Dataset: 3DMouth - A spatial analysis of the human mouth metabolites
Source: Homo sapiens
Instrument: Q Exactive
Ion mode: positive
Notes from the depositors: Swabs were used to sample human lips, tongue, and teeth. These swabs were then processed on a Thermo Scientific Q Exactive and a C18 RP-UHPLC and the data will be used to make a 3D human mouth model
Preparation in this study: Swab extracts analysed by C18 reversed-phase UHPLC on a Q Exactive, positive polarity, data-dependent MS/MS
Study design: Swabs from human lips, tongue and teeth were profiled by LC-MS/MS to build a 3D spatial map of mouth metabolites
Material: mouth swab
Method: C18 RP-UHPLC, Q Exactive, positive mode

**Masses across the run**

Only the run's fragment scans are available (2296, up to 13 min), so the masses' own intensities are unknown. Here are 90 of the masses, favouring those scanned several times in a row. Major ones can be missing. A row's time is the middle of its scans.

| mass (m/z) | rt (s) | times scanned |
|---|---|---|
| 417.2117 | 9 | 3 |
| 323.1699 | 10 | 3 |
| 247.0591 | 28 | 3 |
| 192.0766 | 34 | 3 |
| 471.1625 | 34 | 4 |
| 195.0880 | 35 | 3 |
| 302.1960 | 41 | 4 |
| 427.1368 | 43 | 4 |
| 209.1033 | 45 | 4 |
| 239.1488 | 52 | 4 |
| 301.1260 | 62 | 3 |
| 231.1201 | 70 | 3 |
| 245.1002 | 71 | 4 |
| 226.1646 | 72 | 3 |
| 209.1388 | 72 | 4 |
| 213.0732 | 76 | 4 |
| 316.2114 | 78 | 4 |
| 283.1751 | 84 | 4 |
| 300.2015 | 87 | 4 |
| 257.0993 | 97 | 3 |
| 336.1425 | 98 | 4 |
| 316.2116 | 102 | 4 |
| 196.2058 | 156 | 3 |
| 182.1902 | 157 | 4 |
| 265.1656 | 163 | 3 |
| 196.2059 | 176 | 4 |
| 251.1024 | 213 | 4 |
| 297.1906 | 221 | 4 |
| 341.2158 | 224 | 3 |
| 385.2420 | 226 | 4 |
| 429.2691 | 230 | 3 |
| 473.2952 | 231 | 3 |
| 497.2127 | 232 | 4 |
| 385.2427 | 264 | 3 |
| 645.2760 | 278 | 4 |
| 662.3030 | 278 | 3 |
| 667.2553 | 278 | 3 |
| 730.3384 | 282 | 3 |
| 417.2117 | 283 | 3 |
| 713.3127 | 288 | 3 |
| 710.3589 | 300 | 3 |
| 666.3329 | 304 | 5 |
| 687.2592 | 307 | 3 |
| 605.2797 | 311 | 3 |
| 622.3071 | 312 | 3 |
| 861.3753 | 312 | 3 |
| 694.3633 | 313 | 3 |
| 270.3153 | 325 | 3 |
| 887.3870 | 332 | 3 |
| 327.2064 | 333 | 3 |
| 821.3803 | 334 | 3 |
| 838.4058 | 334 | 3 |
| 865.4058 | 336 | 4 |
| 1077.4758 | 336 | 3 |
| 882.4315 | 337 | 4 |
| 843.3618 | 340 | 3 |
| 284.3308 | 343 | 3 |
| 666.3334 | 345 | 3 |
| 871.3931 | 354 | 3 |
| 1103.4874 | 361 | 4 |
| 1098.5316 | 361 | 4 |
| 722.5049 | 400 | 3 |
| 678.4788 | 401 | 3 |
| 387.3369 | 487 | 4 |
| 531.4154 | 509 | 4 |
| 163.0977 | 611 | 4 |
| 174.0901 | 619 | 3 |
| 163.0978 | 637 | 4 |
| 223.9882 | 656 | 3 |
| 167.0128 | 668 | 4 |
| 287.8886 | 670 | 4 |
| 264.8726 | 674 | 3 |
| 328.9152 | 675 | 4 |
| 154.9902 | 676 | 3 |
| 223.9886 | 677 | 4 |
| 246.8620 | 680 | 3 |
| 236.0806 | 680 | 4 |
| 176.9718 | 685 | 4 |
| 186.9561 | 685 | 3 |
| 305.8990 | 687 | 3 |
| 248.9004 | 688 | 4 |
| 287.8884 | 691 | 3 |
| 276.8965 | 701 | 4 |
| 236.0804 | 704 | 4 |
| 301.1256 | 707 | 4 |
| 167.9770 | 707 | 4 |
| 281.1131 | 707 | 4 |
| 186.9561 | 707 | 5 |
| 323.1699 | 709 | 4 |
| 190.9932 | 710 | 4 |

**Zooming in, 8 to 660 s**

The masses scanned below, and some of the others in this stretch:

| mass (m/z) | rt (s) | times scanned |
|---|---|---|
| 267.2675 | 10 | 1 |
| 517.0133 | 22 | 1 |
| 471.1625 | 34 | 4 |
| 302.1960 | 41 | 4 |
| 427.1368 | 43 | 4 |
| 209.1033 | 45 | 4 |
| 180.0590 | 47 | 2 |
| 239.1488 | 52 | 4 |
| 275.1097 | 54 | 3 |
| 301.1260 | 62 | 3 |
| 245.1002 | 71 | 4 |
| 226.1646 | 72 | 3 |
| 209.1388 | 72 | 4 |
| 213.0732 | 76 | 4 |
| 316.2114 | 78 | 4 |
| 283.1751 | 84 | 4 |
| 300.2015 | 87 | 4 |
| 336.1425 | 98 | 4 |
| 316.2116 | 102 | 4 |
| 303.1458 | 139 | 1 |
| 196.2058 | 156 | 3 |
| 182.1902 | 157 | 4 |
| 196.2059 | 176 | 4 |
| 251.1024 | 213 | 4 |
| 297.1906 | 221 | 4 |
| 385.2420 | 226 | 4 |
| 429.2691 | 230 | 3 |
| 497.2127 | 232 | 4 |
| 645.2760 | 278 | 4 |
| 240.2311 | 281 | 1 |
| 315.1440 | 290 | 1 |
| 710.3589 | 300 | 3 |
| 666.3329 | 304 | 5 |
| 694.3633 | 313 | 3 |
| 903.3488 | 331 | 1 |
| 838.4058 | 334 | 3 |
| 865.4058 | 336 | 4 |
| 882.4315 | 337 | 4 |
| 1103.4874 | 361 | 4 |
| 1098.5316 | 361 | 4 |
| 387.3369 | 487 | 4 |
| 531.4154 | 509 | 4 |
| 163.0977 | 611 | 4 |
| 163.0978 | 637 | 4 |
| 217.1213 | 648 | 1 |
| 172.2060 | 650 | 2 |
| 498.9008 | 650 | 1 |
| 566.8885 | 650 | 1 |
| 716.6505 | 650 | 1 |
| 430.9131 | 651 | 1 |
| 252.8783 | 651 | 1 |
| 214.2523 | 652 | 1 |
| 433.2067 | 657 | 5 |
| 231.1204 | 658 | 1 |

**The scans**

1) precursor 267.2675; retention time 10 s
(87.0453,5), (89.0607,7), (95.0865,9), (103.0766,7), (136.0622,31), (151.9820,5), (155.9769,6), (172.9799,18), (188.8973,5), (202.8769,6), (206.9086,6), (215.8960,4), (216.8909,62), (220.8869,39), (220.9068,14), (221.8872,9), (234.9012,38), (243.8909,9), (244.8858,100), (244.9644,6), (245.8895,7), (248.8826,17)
Ion formula probably C18H35O+. A better scan would help confirm this. Some main peaks are unassigned, so the spectrum may be mixed.

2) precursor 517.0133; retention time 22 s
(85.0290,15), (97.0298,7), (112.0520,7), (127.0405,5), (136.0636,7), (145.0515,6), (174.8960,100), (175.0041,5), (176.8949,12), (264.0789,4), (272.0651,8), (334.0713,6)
Reads as inorganic or metal-containing ion. A better scan would help confirm this. Estimated probability 0.51.

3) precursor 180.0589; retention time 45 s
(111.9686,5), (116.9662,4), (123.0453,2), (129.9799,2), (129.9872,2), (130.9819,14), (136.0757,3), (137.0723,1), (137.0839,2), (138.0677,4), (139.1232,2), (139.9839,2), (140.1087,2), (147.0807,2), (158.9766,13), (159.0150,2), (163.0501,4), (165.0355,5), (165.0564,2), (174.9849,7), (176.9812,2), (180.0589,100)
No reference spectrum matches. No confident formula.

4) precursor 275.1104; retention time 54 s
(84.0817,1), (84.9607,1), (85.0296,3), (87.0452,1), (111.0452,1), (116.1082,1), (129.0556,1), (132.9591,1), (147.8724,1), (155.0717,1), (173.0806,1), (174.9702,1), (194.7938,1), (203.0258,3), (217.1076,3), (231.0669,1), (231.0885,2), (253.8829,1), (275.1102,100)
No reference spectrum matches. No confident formula. Small ions: 111.0452 C6H7O2+, 87.0452 C4H7O2+, 85.0296 C4H5O2+, 84.0817 C5H10N+.

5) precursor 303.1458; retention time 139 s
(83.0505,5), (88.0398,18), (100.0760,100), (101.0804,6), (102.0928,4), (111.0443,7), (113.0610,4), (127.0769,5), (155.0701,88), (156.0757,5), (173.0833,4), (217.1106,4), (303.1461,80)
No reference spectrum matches. Formula candidates: C15H19N4O3+, score 0.47; C13H24N2O4P+, score 0.09. Small ions: 88.0398 C3H6NO2+, 83.0505 C5H7O+.

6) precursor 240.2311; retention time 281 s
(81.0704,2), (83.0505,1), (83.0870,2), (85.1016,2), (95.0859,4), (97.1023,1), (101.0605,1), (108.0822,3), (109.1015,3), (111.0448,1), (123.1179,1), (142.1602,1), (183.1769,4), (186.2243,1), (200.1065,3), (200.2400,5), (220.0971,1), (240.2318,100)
Composition C15H30NO+; not identified further.

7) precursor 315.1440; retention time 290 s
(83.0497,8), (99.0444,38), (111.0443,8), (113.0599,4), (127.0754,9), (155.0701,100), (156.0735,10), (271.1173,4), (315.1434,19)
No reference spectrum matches. Formula candidates: C15H23O7+, score 0.78. If right, neutral C15H22O7, [M+H]+. Under C15H23O7+: fragment formulas: 271.1173 C13H19O6+, 127.0754 C7H11O2+, 113.0599 C6H9O2+, 111.0443 C6H7O2+, 99.0444 C5H7O2+, 83.0497 C5H7O+.

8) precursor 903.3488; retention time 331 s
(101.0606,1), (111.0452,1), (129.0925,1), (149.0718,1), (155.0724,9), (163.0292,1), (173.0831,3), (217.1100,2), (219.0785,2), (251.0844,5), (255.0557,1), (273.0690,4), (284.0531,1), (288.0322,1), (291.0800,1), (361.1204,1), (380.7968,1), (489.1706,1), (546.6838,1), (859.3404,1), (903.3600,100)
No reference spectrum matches. No confident formula. Small ions: 111.0452 C6H7O2+, 101.0606 C5H9O2+.

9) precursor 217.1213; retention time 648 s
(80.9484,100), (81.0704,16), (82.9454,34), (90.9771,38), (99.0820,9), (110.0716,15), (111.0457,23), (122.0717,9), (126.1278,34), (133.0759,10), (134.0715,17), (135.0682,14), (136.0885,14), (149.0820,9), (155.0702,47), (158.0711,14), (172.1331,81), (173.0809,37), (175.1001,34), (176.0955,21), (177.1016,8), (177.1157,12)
Ion formula probably C10H13N6+. A better scan would help confirm this. Some main peaks are unassigned, so the spectrum may be mixed.

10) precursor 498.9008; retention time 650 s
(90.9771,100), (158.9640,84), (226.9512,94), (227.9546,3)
Reads as salt cluster ion. Estimated probability 0.96.

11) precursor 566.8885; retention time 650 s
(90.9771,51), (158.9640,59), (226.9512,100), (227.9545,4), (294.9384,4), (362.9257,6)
Reads as salt cluster ion. Estimated probability 0.80.

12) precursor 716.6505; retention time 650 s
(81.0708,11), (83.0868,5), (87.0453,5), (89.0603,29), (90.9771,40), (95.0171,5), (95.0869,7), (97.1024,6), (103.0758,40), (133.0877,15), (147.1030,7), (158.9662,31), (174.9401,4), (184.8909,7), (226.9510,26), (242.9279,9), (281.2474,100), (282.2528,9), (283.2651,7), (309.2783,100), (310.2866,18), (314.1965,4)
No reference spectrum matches. No confident formula. Small ions: 97.1024 C7H13+, 95.0869 C7H11+, 89.0603 C4H9O2+, 83.0868 C6H11+, 81.0708 C6H9+.

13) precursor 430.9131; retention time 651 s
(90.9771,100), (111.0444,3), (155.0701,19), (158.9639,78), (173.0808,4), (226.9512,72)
Reads as salt cluster ion. Estimated probability 0.80.

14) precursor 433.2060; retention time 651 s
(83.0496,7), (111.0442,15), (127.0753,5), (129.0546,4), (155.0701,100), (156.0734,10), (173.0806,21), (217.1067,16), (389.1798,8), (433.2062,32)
[M+H]+ of C20H32O10; best candidate, uncertain: 1,4,7,14,17,20-hexaoxacyclohexacosane-8,13,21,26-tetrone, O=C1CCCCC(=O)OCCOCCOC(=O)CCCCC(=O)OCCOCCO1. Estimated probability 0.67. Class: Carboxylic acids and derivatives.
Fragment ions: 83.0496 = C5H7O+ | 111.0442 = C6H7O2+ | 127.0753 = C7H11O2+ | 129.0546 = C6H9O3+ | 217.1067 = C10H17O5+ | 389.1798 = C18H29O9+ | 433.2062 = precursor
Structure candidates for C20H32O10 [M+H]+, most likely first: 1,4,7,14,17,20-hexaoxacyclohexacosane-8,13,21,26-tetrone, O=C1CCCCC(=O)OCCOCCOC(=O)CCCCC(=O)OCCOCCO1, p=0.67 | not listed, p=0.33

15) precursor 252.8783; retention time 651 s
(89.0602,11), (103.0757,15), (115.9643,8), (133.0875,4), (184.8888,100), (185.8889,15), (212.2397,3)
Reads as inorganic or metal-containing ion. Estimated probability 0.80.

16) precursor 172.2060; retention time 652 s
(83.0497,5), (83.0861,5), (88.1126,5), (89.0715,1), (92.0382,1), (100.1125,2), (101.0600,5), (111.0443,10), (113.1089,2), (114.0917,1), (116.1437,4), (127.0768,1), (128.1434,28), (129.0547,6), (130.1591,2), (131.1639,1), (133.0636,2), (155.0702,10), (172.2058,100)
Likely formula C11H25N ([M+H]+, ion C11H26N+). Estimated probability 0.78. Class: Organonitrogen compounds. A better scan would help confirm this.
Fragment ions: 83.0861 = C6H11+ | 88.1126 = C5H14N+ | 100.1125 = C6H14N+ | 116.1437 = C7H18N+ | 128.1434 = C8H18N+ | 130.1591 = C8H20N+ | 172.2058 = precursor

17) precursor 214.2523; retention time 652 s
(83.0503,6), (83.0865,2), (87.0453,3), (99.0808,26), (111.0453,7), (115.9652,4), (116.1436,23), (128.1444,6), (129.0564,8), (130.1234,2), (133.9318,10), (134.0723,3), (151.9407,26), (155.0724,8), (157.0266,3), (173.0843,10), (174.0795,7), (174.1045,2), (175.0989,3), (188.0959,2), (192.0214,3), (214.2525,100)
Ion formula probably C14H32N+.

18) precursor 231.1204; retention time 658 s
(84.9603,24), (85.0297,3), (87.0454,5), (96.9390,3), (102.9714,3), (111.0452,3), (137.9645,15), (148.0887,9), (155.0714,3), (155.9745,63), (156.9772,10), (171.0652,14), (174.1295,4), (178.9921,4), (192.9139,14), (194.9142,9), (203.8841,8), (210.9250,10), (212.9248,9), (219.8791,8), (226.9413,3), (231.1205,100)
Ion formula probably C9H20NaO5+. Another ion of the same compound would help confirm this.

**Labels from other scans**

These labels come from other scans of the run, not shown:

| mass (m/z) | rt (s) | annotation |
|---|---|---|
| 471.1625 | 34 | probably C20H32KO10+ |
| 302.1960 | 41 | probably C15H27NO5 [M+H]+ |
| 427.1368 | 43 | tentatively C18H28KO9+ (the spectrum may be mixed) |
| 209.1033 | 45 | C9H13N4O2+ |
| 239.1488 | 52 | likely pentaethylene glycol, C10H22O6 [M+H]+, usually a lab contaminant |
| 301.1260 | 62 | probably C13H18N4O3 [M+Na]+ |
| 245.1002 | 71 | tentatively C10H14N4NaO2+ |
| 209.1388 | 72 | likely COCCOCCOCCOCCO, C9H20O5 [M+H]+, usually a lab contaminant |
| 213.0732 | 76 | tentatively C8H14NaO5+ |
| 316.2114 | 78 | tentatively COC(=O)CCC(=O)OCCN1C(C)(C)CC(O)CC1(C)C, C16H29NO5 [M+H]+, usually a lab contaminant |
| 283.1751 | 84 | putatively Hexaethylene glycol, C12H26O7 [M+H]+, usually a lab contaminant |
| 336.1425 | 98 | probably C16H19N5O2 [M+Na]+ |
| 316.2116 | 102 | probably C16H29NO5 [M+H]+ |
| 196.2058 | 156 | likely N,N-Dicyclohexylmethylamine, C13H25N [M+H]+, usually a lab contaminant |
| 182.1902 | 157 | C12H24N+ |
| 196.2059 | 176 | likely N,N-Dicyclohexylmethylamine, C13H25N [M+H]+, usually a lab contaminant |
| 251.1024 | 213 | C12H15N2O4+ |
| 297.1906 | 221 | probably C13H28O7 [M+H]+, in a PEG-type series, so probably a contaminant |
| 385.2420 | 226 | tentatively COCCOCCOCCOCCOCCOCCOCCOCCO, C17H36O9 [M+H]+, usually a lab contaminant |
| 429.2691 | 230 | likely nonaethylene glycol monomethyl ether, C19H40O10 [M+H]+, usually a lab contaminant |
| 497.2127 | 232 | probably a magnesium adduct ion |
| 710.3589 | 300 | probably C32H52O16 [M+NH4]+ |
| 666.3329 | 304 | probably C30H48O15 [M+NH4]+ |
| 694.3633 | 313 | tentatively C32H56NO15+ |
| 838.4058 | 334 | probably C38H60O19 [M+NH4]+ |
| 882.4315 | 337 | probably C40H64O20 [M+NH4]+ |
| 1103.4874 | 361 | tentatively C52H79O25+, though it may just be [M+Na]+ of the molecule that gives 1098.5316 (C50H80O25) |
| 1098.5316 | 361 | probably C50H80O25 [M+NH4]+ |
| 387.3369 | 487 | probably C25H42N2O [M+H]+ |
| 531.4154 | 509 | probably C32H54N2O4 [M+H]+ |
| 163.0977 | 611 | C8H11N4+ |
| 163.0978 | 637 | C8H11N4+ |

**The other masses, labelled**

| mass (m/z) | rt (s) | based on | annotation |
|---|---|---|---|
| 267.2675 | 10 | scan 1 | tentatively C18H35O+ (the spectrum may be mixed) |
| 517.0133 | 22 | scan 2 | probably an inorganic or metal-containing ion |
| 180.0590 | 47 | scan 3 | not assigned |
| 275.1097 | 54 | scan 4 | not assigned |
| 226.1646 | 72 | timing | probably [M+NH4]+ of the molecule that gives 209.1388 (likely COCCOCCOCCOCCO), usually a lab contaminant |
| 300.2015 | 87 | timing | probably [M+NH4]+ of the molecule that gives 283.1751 (putatively Hexaethylene glycol), usually a lab contaminant |
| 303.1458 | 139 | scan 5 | not assigned |
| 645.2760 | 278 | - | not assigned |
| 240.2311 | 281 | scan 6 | probably C15H30NO+ |
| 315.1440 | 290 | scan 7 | not assigned |
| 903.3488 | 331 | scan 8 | not assigned |
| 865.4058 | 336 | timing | probably [M+H]+ of the molecule that gives 882.4315 (C40H64O20) |
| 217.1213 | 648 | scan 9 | tentatively C10H13N6+ (the spectrum may be mixed) |
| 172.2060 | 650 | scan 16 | probably C11H25N [M+H]+ |
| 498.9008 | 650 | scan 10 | probably a salt cluster ion |
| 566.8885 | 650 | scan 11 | probably a salt cluster ion |
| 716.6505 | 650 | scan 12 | not assigned |
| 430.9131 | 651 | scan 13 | probably a salt cluster ion |
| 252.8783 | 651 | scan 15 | probably an inorganic or metal-containing ion |
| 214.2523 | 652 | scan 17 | tentatively C14H32N+ |
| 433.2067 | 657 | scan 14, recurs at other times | tentatively 1,4,7,14,17,20-hexaoxacyclohexacosane-8,13,21,26-tetrone, C20H32O10 [M+H]+, usually a lab contaminant (perhaps background, or a peak's tail) |
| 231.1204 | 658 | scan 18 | tentatively C9H20NaO5+ |

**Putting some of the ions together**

- At 72 s, 2 masses probably come from one molecule, likely COCCOCCOCCOCCO (C9H20O5), usually a lab contaminant: 209.1388 [M+H]+ and 226.1646 [M+NH4]+.
- At 84 s, 2 masses probably come from one molecule, putatively Hexaethylene glycol (C12H26O7), usually a lab contaminant: 283.1751 [M+H]+ and 300.2015 [M+NH4]+.
- At 337 s, 2 masses probably come from one molecule, C40H64O20: 882.4315 [M+NH4]+ and 865.4058 [M+H]+.